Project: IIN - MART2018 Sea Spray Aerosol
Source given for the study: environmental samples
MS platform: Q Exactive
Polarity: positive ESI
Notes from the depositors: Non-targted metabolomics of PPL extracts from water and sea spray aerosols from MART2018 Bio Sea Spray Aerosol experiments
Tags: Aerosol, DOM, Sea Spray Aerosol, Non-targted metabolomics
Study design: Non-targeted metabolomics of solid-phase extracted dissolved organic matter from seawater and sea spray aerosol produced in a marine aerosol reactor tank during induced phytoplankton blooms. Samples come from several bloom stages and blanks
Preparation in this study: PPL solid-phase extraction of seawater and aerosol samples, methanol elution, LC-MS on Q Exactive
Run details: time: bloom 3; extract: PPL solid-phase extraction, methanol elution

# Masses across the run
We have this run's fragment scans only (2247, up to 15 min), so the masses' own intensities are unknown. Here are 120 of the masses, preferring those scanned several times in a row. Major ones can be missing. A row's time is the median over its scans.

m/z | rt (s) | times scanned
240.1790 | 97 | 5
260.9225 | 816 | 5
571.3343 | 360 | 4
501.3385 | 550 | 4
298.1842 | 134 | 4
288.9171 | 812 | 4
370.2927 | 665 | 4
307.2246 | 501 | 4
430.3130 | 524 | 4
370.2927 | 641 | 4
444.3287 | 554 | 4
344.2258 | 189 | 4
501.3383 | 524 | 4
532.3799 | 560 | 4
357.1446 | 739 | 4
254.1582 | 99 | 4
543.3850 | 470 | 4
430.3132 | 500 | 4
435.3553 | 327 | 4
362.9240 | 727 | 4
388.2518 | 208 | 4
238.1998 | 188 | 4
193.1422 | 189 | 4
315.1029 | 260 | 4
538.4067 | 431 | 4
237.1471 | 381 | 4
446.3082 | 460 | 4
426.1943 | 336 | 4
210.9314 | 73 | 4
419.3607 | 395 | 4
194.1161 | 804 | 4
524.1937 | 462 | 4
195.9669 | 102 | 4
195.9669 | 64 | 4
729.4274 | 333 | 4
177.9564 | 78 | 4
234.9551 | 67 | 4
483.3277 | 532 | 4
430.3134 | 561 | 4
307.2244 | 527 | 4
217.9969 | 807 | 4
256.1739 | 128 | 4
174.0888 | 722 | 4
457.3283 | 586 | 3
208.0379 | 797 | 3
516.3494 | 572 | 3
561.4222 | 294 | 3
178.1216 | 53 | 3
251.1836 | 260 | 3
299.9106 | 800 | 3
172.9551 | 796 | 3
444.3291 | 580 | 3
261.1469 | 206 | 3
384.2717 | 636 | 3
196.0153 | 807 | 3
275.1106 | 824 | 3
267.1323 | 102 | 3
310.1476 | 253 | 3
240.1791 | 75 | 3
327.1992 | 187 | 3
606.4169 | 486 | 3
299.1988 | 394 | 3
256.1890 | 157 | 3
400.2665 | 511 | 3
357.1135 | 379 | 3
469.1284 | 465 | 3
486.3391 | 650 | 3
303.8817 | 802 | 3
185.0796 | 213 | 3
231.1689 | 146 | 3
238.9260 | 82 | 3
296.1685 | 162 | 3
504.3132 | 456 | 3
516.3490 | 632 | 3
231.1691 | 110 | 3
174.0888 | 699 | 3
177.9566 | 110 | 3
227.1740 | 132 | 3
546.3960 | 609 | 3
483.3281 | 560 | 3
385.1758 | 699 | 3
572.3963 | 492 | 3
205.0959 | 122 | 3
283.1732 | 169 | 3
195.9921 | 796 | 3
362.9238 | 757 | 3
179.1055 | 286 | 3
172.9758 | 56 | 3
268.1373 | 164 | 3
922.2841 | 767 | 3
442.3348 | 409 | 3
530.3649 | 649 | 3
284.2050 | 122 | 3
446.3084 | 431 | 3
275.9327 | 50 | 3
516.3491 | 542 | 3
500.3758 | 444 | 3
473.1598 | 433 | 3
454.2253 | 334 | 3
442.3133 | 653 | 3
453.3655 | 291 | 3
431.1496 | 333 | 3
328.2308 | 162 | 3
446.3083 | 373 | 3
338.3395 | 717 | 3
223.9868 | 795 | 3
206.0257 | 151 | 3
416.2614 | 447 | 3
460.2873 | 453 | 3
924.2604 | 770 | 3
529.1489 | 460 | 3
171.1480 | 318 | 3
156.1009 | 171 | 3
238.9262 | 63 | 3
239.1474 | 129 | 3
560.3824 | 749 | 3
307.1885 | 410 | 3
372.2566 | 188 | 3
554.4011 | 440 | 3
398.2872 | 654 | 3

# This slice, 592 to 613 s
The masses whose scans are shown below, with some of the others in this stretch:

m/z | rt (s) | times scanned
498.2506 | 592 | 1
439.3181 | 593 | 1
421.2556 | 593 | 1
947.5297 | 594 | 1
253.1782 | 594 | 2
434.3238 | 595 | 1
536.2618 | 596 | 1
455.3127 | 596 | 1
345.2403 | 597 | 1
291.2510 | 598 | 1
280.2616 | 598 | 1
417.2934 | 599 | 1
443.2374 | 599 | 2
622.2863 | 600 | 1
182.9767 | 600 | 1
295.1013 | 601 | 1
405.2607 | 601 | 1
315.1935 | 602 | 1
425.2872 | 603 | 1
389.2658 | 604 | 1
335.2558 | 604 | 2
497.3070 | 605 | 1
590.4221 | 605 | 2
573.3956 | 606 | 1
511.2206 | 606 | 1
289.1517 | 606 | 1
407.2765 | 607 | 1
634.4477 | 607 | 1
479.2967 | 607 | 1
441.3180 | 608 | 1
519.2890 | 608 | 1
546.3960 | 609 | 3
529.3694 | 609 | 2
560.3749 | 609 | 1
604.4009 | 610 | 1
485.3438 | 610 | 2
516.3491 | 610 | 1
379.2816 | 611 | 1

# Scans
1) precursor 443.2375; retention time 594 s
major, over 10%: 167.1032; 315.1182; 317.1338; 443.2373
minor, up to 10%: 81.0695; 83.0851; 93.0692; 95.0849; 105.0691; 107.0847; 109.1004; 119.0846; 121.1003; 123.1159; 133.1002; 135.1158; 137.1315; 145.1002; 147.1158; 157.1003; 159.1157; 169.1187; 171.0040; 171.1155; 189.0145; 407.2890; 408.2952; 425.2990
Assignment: Assigned product ions: 317.1338 C16H22NaO5+, 315.1182 C16H20NaO5+, 169.1187 C8H18NaO2+, 167.1032 C8H16NaO2+. Ion C24H36NaO6+, likely [M+Na]+ of C24H36O6; structure open. Confidence 0.99.

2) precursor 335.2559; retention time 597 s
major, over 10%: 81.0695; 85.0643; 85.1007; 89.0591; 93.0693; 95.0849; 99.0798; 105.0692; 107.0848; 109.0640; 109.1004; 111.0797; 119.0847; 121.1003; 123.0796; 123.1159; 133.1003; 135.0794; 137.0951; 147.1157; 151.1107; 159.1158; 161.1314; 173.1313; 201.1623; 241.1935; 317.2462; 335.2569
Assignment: Ion formula C21H35O3+; adduct and structure open. Confidence 1.00.

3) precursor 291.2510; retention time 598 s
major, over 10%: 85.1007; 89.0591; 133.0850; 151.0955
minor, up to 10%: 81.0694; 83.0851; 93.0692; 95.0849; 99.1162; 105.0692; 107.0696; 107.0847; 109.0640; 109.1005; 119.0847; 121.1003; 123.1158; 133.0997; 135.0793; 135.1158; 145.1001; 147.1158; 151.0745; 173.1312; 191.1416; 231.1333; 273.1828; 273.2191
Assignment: Ion C16H35O4+, likely [M+H]+ of C16H34O4; structure open. Confidence 0.96. Likely class: Organooxygen compounds.

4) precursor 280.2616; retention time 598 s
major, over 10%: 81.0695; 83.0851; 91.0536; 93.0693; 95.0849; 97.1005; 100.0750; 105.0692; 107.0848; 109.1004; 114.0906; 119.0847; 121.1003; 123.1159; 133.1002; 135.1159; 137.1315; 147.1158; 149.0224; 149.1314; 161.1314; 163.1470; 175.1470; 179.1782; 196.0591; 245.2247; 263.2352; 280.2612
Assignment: Ion formula C18H34NO+; adduct and structure open. Confidence 0.99.

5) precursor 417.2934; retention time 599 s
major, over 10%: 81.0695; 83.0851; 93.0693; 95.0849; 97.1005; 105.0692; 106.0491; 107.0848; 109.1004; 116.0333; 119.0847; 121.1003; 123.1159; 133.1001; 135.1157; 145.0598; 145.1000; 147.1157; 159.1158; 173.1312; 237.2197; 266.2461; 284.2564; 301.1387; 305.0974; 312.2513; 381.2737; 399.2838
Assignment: Ion C21H41N2O6+, likely [M+H]+ of C21H40N2O6; structure open. Confidence 0.96. Likely class: Carboxylic acids and derivatives.
Ranked candidates for C21H40N2O6 [M+H]+:
  CCCCCCCCCCCCCC(O)CC(=O)NCC(=O)NC(CO)C(=O)O (in silico): 0.12
  CC(C)CCCCCCCCCCC(O)CC(=O)NCC(=O)NC(CO)C(=O)O (in silico): 0.06
  none of these: 0.82

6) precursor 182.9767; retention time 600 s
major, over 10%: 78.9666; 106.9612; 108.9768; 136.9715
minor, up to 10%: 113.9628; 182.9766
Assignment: Peaks explained: 136.9715 C3H5O2S2+, 108.9768 C2H5OS2+, 106.9612 C2H3OS2+, 78.9666 CH3S2+. Ion formula C4H7O4S2+; adduct and structure open. Confidence 1.00. Likely class: Carboxylic acids and derivatives.

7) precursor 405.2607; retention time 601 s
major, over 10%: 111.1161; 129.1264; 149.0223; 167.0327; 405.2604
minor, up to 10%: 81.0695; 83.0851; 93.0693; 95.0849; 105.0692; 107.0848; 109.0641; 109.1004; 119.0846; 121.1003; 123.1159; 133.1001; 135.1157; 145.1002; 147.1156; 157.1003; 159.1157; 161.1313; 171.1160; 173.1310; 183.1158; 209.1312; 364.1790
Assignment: Peaks explained: 167.0327 C8H7O4+, 149.0223 C8H5O3+, 129.1264 C8H17O+, 111.1161 C8H15+. Ion formula C24H37O5+; adduct and structure open. Confidence 0.99.

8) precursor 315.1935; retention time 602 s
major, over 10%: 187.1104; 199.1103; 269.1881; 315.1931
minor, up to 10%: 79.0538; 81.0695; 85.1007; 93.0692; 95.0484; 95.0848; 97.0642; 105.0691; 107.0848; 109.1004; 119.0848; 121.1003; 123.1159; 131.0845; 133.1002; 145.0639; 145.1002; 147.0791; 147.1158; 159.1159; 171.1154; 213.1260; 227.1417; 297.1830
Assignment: Fragments: 269.1881 C19H25O+, 199.1103 C14H15O+, 187.1104 C13H15O+. Level 3: C20H26O3 | [M+H]+ | 1,4a-dimethyl-9-oxo-7-propan-2-yl-3,4,10,10a-tetrahydro-2H-phenanthrene-1-carboxylic acid or isomer | CC(C)c1ccc2c(c1)C(=O)CC1C(C)(C(=O)O)CCCC21C. Class: Prenol lipids.

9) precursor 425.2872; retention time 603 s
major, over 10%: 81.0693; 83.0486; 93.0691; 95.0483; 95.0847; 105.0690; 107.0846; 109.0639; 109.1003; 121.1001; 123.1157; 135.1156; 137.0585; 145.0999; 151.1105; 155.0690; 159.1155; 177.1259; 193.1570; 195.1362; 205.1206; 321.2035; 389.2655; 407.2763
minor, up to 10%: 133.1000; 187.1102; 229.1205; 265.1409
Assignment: Fragments: 389.2655 C24H37O4+, 155.0690 C8H11O3+, 109.1003 C8H13+. Ion formula C24H41O6+; adduct and structure open. Confidence 1.00.

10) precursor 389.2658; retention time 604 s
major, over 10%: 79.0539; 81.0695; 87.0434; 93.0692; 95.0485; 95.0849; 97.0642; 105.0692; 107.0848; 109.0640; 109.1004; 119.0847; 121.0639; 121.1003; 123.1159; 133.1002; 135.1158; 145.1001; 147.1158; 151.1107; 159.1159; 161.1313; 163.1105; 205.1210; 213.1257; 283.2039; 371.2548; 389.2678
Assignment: Ion formula C24H37O4+; adduct and structure open. Confidence 1.00.

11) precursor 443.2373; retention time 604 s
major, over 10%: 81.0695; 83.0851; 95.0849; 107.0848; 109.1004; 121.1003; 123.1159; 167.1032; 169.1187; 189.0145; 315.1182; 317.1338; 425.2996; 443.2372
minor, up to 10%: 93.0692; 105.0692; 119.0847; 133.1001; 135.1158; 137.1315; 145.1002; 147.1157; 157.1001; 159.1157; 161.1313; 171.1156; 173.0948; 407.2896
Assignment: Ion C24H36NaO6+, likely [M+Na]+ of C24H36O6; structure open. Confidence 0.97.

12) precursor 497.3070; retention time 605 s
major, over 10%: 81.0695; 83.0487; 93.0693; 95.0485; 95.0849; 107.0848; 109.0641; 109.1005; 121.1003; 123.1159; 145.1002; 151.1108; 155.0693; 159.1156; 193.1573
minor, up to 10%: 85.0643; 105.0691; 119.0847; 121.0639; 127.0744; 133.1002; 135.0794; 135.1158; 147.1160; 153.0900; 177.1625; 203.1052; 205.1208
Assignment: Ion C27H45O8+, likely [M+H]+ of C27H44O8; structure open. Confidence 0.84.

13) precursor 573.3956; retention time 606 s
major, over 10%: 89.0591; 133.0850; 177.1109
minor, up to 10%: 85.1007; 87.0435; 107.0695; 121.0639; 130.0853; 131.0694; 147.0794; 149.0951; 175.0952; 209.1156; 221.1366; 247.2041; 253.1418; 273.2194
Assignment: [M+H]+ of C31H56O9; a weak lead is CCCCCCCCCc1ccc(OCCOCCOCCOCCOCCOCCOCCOCCO)cc1 or something close to it. Confidence 0.52. Likely class: Phenol ethers.
Ranked candidates for C31H56O9 [M+H]+:
  CCCCCCCCCc1ccc(OCCOCCOCCOCCOCCOCCOCCOCCO)cc1: 0.24
  CCCCCCC(C)(C)c1ccc(OCCOCCOCCOCCOCCOCCOCCOCCO)cc1: 0.06
  CCC(C)CCC(CC)c1ccc(OCCOCCOCCOCCOCCOCCOCCOCCO)cc1: 0.03
  none of these: 0.67

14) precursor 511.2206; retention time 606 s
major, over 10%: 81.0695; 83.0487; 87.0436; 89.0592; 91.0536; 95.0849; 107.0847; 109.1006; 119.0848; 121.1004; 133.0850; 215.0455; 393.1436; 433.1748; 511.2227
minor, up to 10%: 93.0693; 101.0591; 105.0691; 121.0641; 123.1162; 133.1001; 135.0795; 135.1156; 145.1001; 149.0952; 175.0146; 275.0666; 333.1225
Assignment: Neutral losses: C6H6 to 433.1748. Ranked ion formulas (unconfirmed): C29H36O6P+ 0.79. The first would be C29H35O6P as [M+H]+. Under C29H36O6P+: peaks explained: 393.1436 C20H26O6P+, 215.0455 C9H12O4P+, 119.0848 C9H11+, 91.0536 C7H7+.

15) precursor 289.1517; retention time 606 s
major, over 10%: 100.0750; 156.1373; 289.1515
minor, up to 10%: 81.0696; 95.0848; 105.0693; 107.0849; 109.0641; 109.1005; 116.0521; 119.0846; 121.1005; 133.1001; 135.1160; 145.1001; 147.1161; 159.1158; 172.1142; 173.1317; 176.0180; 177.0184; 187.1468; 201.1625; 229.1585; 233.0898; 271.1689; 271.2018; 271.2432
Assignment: Best ion formula, uncertain: C12H27NaO4P+. This spectrum alone may not be enough to confirm it. Much of the strong signal is not assigned to this ion.

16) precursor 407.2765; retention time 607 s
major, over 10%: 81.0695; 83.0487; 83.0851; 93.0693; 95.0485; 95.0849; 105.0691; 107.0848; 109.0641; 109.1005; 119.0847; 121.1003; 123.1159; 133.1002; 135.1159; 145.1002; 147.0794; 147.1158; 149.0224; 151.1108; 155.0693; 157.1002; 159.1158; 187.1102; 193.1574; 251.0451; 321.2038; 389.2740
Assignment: Ion formula C24H39O5+; adduct and structure open. Confidence 1.00.

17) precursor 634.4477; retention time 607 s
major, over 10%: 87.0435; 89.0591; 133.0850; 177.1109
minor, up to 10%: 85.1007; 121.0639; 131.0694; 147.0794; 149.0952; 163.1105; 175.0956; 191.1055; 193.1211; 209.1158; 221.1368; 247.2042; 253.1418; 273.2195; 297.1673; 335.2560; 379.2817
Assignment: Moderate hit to Nonoxynol-9, C(COCCOCCOCCOCCOCCOCCO)OCCOCCOc1ccc(CCCCCCCCC)cc1; C33H60O10 as [M+NH4]+. The formula is firmer than the structure.

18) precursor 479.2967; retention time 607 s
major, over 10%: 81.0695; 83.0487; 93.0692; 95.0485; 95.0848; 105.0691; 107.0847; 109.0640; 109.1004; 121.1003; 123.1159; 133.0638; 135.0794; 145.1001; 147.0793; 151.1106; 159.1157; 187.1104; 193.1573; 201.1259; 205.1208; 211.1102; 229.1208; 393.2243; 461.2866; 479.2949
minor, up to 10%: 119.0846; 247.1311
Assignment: Comes out with scan 12, and the two masses fit one molecule, C27H44O8, as [M+H]+ there and [M+H-H2O]+ here. That would make the ion C27H43O7+.

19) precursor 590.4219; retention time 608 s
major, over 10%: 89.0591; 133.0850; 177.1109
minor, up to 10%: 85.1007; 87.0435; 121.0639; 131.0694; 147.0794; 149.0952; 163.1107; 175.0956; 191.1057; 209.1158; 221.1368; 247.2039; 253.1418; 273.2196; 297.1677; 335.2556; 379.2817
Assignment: Elutes with scan 13, and the two masses fit one molecule, C31H56O9, as [M+H]+ there and [M+NH4]+ here. Peaks explained: 209.1158 C12H17O3+, 147.0794 C10H11O+, 131.0694 C6H11O3+, 87.0435 C4H7O2+, 85.1007 C6H13+. [M+NH4]+ of C31H56O9; a weak lead is CCCCCCCCCc1ccc(OCCOCCOCCOCCOCCOCCOCCOCCO)cc1 or something close to it. Confidence 0.52. Likely class: Phenol ethers.
Ranked candidates for C31H56O9 [M+NH4]+:
  CCCCCCCCCc1ccc(OCCOCCOCCOCCOCCOCCOCCOCCO)cc1: 0.30
  CCCCCCC(C)(C)c1ccc(OCCOCCOCCOCCOCCOCCOCCOCCO)cc1: 0.20
  none of these: 0.50

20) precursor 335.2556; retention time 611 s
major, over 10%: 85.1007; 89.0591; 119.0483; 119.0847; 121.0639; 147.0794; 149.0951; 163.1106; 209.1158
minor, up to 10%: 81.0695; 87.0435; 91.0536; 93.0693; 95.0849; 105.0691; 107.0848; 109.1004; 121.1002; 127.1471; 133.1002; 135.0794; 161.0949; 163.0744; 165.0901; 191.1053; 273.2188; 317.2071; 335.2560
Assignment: Peaks explained: 209.1158 C12H17O3+, 147.0794 C10H11O+, 85.1007 C6H13+. Ion formula C21H35O3+; adduct and structure open. Confidence 0.93.

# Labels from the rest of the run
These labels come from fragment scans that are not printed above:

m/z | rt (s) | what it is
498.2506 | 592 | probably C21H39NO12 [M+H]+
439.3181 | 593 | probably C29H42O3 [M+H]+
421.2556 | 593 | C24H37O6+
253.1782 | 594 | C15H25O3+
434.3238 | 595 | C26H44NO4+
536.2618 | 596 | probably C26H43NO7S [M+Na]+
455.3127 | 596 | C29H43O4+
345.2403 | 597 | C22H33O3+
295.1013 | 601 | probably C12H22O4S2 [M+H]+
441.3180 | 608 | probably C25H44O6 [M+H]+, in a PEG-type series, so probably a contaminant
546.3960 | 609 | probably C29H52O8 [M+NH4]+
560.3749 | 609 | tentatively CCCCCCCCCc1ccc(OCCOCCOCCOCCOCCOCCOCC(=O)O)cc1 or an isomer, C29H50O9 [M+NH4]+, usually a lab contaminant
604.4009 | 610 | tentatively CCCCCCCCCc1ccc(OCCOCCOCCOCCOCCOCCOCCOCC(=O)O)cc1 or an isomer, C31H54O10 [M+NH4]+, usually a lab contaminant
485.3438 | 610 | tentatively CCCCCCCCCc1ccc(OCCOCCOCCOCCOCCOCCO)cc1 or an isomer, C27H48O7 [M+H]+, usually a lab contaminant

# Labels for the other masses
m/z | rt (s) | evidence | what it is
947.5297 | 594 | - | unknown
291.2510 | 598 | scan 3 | probably C16H34O4 [M+H]+
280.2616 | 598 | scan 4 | C18H34NO+
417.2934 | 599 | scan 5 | probably C21H40N2O6 [M+H]+
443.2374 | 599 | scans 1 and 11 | probably C24H36O6 [M+Na]+
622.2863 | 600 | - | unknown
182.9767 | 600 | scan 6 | C4H7O4S2+
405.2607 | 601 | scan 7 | C24H37O5+
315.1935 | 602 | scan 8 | tentatively 1,4a-dimethyl-9-oxo-7-propan-2-yl-3,4,10,10a-tetrahydro-2H-phenanthrene-1-carboxylic acid or an isomer, C20H26O3 [M+H]+
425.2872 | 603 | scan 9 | C24H41O6+
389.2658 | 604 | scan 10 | C24H37O4+
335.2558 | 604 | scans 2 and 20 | C21H35O3+
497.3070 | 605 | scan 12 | probably C27H44O8 [M+H]+
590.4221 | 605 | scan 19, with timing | probably [M+NH4]+ of the molecule that gives 573.3956 (tentatively CCCCCCCCCc1ccc(OCCOCCOCCOCCOCCOCCOCCOCCO)cc1 or an isomer), usually a lab contaminant
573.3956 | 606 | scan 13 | tentatively CCCCCCCCCc1ccc(OCCOCCOCCOCCOCCOCCOCCOCCO)cc1 or an isomer, C31H56O9 [M+H]+, usually a lab contaminant
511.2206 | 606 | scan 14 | unknown
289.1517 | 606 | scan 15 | tentatively C12H27NaO4P+ (the spectrum may be mixed)
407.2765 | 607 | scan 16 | C24H39O5+
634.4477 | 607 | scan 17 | tentatively Nonoxynol-9 or an isomer, C33H60O10 [M+NH4]+, usually a lab contaminant
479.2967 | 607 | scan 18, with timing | probably [M+H-H2O]+ of the molecule that gives 497.3070 (C27H44O8)
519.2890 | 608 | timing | probably [M+Na]+ of the molecule that gives 497.3070 (C27H44O8)
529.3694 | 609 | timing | probably [M+H]+ of the molecule that gives 546.3960 (C29H52O8)
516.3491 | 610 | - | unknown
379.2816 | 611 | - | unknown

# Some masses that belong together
- At 605 s, 3 masses probably come from one molecule, C27H44O8: 497.3070 [M+H]+, 519.2890 [M+Na]+ and 479.2967 [M+H-H2O]+.
- At 606 s, 2 masses probably come from one molecule, tentatively CCCCCCCCCc1ccc(OCCOCCOCCOCCOCCOCCOCCOCCO)cc1 or an isomer (C31H56O9), usually a lab contaminant: 573.3956 [M+H]+ and 590.4221 [M+NH4]+.
- At 609 s, 2 masses probably come from one molecule, C29H52O8: 546.3960 [M+NH4]+ and 529.3694 [M+H]+.